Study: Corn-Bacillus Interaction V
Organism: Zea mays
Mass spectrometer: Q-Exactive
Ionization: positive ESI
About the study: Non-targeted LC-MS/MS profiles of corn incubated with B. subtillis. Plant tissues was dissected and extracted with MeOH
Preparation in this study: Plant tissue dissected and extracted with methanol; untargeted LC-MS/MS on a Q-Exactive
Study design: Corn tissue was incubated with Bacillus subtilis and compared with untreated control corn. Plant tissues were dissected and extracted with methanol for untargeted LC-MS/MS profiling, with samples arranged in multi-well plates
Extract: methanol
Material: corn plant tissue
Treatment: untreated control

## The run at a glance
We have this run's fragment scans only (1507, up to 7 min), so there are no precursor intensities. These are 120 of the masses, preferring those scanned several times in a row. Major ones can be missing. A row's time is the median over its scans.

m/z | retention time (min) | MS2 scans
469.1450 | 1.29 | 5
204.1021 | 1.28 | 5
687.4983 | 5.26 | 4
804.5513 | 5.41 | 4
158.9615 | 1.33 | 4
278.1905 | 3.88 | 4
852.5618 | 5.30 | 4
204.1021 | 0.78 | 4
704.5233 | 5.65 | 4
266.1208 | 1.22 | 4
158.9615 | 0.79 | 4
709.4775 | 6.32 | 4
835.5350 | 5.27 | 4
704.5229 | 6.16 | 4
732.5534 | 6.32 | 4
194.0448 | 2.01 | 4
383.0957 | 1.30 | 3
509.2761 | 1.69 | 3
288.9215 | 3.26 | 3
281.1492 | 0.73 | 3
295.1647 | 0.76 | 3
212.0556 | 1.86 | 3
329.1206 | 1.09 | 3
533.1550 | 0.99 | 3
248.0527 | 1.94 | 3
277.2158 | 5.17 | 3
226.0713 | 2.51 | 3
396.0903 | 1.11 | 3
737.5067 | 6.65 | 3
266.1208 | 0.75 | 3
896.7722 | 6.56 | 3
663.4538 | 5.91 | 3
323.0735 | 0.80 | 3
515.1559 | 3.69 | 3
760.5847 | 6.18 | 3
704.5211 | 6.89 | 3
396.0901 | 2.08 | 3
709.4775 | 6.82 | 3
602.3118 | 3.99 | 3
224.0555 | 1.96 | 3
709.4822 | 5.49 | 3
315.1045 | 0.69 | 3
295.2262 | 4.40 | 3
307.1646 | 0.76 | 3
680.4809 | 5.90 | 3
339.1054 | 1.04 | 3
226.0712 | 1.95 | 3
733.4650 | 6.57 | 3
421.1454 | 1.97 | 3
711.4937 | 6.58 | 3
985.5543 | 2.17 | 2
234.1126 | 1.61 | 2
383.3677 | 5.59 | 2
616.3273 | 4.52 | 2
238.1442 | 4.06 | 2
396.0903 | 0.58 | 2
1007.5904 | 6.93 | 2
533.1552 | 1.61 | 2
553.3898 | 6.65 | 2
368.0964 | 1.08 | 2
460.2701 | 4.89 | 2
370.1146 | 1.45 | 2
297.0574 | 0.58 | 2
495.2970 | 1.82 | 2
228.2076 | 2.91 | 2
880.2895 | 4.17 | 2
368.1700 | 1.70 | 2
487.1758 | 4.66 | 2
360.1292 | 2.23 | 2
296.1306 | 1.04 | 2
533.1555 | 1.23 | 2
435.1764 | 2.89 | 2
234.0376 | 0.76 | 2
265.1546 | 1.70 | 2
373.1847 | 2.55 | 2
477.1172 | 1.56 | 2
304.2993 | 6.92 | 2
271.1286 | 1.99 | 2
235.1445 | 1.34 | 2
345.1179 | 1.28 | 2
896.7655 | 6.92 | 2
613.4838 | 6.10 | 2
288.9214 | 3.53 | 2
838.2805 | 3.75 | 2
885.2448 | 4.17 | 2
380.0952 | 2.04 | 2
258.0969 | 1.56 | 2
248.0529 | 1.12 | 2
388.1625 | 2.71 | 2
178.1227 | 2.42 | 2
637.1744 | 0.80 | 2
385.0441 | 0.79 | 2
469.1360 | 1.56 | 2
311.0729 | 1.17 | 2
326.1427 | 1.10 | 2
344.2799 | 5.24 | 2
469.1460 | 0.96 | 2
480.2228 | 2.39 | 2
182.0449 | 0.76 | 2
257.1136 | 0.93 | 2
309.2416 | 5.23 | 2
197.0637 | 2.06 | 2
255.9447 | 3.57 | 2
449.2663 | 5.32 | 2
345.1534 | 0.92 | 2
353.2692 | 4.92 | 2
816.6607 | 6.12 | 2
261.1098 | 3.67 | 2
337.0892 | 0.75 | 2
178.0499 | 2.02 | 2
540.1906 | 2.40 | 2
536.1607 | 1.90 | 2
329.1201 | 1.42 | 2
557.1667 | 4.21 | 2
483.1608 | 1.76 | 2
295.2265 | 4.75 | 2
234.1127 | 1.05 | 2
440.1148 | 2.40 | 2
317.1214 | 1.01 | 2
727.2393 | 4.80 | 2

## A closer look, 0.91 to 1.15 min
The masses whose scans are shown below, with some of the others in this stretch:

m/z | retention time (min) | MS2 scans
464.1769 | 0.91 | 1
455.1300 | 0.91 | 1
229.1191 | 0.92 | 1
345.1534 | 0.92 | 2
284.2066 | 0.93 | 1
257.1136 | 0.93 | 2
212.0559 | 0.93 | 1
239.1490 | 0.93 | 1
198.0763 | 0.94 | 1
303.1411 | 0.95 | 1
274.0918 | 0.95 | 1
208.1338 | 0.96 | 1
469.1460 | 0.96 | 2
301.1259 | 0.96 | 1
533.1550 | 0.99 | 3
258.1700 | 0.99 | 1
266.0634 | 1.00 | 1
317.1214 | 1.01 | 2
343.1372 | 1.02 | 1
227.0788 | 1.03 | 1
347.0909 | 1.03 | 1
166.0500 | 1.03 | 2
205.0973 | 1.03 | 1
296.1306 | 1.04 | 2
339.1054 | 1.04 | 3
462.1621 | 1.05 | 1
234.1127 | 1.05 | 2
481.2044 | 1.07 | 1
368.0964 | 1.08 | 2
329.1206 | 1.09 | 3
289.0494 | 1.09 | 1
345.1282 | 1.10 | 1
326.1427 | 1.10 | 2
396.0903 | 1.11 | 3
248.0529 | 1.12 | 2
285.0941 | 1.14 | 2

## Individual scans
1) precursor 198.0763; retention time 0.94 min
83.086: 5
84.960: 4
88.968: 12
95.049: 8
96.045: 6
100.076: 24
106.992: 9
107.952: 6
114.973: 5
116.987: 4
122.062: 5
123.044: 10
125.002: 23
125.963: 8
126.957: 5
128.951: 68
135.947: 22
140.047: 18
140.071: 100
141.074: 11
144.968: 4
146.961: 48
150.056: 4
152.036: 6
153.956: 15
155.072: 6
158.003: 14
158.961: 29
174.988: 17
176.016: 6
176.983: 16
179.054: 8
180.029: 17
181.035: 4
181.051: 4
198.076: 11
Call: Best ion formula, uncertain: C9H12NO4+. A better scan would help confirm this. Some main peaks are unassigned, so the spectrum may be mixed.

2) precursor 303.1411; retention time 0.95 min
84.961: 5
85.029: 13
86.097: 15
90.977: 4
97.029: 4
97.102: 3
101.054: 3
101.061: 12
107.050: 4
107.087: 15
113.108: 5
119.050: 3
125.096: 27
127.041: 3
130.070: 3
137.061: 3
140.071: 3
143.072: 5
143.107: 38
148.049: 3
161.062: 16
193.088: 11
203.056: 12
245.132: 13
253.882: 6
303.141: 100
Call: Fragments with one fitting formula: 143.107 C8H15O2+, 125.096 C8H13O+, 107.050 C7H7O+, 97.029 C5H5O2+, 85.029 C4H5O2+.

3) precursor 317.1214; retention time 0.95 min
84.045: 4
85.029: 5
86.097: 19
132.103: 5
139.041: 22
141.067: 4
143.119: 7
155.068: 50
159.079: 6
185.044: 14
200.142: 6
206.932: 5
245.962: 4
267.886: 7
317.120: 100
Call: Mass differences fit C6H10O5 to 155.068. Fragments with one fitting formula: 85.029 C4H5O2+.

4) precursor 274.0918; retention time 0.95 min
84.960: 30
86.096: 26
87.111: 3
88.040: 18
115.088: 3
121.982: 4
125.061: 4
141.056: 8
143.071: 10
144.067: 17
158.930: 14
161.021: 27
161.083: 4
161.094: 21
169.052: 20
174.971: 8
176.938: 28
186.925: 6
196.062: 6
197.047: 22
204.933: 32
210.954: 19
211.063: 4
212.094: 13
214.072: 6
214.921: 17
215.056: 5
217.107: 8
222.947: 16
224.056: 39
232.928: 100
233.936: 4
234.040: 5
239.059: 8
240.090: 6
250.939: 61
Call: Fragments with one fitting formula: 143.071 C7H11O3+, 88.040 C3H6NO2+, 86.096 C5H12N+.

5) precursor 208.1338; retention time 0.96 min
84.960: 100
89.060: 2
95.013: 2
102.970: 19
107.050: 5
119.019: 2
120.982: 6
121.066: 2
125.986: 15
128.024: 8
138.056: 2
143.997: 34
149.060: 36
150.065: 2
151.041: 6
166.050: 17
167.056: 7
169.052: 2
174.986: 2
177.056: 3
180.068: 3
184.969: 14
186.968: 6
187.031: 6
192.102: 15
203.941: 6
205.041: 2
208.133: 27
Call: Best ion formula, uncertain: C12H18NO2+. Some main peaks are unassigned, so the spectrum may be mixed.

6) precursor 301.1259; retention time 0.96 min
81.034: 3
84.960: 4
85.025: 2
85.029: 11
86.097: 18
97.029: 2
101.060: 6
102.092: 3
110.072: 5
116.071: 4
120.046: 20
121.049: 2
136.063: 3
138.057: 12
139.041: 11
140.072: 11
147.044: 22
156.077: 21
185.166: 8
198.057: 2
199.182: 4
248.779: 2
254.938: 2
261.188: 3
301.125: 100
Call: Fragments with one fitting formula: 116.071 C5H10NO2+, 101.060 C5H9O2+, 97.029 C5H5O2+, 86.097 C5H12N+, 81.034 C5H5O+.

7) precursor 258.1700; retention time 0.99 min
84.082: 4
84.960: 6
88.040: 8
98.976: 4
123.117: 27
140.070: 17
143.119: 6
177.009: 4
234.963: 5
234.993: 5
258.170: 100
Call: Ion formula C13H24NO4+; adduct and structure open. A better scan would help confirm this.
Peak assignments: 258.170 precursor; 123.117 C9H15+

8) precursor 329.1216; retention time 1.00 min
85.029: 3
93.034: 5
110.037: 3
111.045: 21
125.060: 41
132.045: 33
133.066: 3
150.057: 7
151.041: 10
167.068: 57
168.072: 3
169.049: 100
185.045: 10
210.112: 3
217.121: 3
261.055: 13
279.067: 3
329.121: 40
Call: C13H22NaO8+; most likely C13H22O8 as [M+Na]+. No structure assigned.
Peak assignments: 329.121 precursor; 185.045 C8H9O5+; 169.049 C8H9O4+; 167.068 C7H12NaO3+; 125.060 C7H9O2+; 93.034 C6H5O+

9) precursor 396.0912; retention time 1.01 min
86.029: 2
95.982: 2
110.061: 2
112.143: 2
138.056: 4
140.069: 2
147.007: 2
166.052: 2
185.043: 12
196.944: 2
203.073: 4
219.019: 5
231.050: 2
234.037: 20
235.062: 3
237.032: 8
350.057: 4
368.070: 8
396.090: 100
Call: [M+Na]+ of C15H19NO10; a weak lead is DIMBOA + O-Hex, COc1ccc2c(c1)OC(OC1OC(CO)C(O)C(O)C1O)C(=O)N2O or something close to it. A better scan would help confirm this.
Peak assignments: 396.090 precursor; 368.070 C14H17NaO10+•; 234.037 C9H9NNaO5+; 231.050 C9H11O7+; 203.073 C15H9N+•; 185.043 C6H10NaO5+; 140.069 C5H11NNaO2+; 110.061 C6H8NO+

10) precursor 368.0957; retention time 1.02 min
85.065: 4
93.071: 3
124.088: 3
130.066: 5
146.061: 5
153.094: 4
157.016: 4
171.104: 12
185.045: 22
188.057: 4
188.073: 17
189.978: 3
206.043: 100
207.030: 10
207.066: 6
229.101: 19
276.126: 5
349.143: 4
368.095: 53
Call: Best ion formula, uncertain: C14H19NNaO9+. Another ion of the same compound would help confirm this.
Peak assignments: 368.095 precursor; 207.066 C11H11O4+; 206.043 C8H9NNaO4+; 185.045 C8H9O5+; 171.104 C12H13N+•; 85.065 C5H9O+

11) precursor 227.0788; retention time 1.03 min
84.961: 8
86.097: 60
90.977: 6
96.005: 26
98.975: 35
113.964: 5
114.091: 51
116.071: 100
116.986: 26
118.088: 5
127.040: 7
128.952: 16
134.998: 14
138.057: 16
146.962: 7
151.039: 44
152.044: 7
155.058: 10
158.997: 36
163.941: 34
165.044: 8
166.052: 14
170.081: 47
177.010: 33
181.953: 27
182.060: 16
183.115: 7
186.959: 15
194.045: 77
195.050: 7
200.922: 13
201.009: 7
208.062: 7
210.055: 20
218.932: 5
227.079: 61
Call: Ion formula C11H12N2NaO2+; adduct and structure open. Another ion of the same compound would help confirm this.

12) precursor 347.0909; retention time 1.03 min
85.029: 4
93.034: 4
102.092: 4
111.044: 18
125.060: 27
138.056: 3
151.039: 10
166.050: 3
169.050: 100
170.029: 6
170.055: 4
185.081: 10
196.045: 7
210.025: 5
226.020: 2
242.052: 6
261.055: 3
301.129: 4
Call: C13H19N2O7S+; most likely C13H18N2O7S as [M+H]+. No structure assigned. A better scan would help confirm this.
Peak assignments: 196.045 C5H10NO7+; 185.081 C9H13O4+; 170.029 C3H8NO7+; 169.050 C8H9O4+; 151.039 C8H7O3+; 125.060 C7H9O2+; 111.044 C6H7O2+; 93.034 C6H5O+

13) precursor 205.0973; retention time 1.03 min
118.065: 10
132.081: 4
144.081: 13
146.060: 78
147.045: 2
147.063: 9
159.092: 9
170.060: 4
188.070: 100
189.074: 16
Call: C11H12N2O2, seen as [M+H]+. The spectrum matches Tryptophan, C(=O)(O)C(N)Cc1c[nH]c2ccccc12 (MSI level 2). Ambiguous: O=C(O)CNCc1c[nH]c2ccccc12 fits too. (Organoheterocyclic compounds / Indoles and derivatives).
Peak assignments: 188.070 C11H10NO2+ (loss of NH3); 170.060 C11H8NO+ (loss of H2O + NH3); 159.092 C10H11N2+ (loss of CH2O2); 146.060 C9H8NO+ (loss of C2H5NO); 144.081 C10H10N+ (loss of CH3NO2); 132.081 C9H10N+ (loss of C2H3NO2); 118.065 C8H8N+ (loss of C3H5NO2)

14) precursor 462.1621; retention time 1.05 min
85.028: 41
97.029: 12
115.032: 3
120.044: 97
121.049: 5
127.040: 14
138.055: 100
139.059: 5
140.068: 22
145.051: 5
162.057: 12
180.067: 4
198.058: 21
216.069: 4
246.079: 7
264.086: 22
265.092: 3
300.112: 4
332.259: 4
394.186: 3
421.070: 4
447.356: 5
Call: Best ion formula, uncertain: C19H28NO12+. Another ion of the same compound would help confirm this.
Peak assignments: 264.086 C13H14NO5+; 138.055 C7H8NO2+; 120.044 C7H6NO+; 97.029 C5H5O2+; 85.028 C4H5O2+

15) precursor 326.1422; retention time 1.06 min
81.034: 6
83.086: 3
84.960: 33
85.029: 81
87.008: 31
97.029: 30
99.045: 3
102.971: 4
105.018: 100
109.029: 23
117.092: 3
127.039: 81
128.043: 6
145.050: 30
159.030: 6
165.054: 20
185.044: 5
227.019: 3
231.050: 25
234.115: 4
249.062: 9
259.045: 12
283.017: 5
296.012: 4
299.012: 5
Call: Fragments with one fitting formula: 127.039 C6H7O3+, 109.029 C6H5O2+, 105.018 C3H5O4+, 97.029 C5H5O2+, 87.008 C3H3O3+, 85.029 C4H5O2+, 81.034 C5H5O+. Candidate ion formulas, none certain: C16H24NO4S+, score 0.48.

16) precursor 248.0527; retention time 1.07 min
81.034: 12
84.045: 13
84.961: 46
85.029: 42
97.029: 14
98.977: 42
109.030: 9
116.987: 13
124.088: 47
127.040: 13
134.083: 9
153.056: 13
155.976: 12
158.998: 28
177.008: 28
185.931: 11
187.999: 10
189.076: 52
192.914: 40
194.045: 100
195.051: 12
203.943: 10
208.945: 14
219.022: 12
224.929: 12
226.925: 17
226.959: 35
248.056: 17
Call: Best ion formula, uncertain: C10H11NNaO5+. Another ion of the same compound would help confirm this. Some main peaks are unassigned, so the spectrum may be mixed.

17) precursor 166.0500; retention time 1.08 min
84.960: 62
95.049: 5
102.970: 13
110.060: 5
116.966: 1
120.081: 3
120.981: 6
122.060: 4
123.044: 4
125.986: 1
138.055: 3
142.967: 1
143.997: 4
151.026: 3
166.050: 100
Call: Probably not a sample metabolite as such: calcium adduct ion, CaC2H12N3O3+.

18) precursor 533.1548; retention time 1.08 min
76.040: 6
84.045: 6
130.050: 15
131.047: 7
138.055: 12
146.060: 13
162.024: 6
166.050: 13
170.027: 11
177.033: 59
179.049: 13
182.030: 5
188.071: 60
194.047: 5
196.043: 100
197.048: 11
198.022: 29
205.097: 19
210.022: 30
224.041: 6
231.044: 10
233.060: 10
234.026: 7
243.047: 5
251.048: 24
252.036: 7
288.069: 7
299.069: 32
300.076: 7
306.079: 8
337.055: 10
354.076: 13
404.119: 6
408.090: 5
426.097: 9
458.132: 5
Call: C20H29N4O11S+; most likely C20H28N4O11S as [M+H]+. No structure assigned. A better scan would help confirm this.
Peak assignments: 426.097 C17H20N3O8S+; 404.119 C16H22NO11+; 354.076 C14H16N3O6S+; 299.069 C12H15N2O5S+; 252.036 C7H10NO9+; 234.026 C7H8NO8+; 210.022 C9H8NO3S+; 205.097 C11H13N2O2+; 198.022 C8H8NO3S+; 196.043 C9H10NO2S+; 188.071 C11H10NO2+; 182.030 C4H8NO7+; 170.027 C7H8NO2S+; 166.050 C8H8NO3+; 146.060 C9H8NO+; 138.055 C7H8NO2+; 130.050 C5H8NO3+; 84.045 C4H6NO+; 76.040 C2H6NO2+

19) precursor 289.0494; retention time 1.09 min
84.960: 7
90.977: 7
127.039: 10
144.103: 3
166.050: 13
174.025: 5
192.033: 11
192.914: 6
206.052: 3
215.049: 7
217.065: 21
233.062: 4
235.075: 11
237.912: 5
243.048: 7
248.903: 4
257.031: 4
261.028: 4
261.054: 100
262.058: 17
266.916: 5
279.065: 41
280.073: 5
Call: Probably not a sample metabolite as such: iron adduct ion, FeC12H18O3Na+. A better scan would help confirm this.

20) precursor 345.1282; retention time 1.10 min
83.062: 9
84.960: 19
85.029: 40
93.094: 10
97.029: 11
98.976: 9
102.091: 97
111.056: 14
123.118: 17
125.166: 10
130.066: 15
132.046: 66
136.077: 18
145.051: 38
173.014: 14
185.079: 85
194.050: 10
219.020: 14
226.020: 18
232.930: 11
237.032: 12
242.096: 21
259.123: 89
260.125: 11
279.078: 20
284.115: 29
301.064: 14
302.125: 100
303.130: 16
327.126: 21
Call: Fragments with one fitting formula: 111.056 C5H7N2O+, 85.029 C4H5O2+.

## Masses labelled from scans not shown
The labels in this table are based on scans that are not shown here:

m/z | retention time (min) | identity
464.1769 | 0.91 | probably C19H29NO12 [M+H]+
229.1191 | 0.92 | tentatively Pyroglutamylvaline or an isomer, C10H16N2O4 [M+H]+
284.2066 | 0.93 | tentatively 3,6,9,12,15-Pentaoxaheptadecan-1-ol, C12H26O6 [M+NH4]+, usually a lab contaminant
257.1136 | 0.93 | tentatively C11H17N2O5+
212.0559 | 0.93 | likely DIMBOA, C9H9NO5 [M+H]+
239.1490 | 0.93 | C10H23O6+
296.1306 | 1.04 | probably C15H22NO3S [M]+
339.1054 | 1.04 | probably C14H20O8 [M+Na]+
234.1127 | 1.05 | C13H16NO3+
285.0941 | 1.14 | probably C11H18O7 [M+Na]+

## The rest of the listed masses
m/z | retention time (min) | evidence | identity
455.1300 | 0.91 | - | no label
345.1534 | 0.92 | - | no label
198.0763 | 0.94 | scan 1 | tentatively C9H12NO4+ (the spectrum may be mixed)
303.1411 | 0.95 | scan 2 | no label
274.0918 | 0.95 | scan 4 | no label
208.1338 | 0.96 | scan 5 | tentatively C12H18NO2+ (the spectrum may be mixed)
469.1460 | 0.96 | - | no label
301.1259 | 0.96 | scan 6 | no label
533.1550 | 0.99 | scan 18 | probably C20H28N4O11S [M+H]+
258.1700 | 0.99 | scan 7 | probably C13H24NO4+
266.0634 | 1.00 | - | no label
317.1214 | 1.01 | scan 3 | no label
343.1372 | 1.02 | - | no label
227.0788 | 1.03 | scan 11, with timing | probably [M+Na]+ of the molecule that gives 205.0973 (putatively Tryptophan or an isomer)
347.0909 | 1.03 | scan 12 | probably C13H18N2O7S [M+H]+
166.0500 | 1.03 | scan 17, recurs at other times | probably a calcium adduct ion (perhaps background, or a peak's tail)
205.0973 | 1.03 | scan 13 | putatively Tryptophan or an isomer, C11H12N2O2 [M+H]+
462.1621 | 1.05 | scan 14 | tentatively C19H28NO12+
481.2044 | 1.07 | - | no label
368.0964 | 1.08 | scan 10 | tentatively C14H19NNaO9+
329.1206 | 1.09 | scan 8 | probably C13H22O8 [M+Na]+
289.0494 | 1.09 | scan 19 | probably an iron adduct ion
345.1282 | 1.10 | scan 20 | no label
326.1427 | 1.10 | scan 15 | no label
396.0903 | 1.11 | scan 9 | tentatively DIMBOA + O-Hex or an isomer, C15H19NO10 [M+Na]+
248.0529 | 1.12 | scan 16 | tentatively C10H11NNaO5+ (the spectrum may be mixed)

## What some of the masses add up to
- At 1.03 min, 2 masses probably come from one molecule, putatively Tryptophan or an isomer (C11H12N2O2): 205.0973 [M+H]+ and 227.0788 [M+Na]+.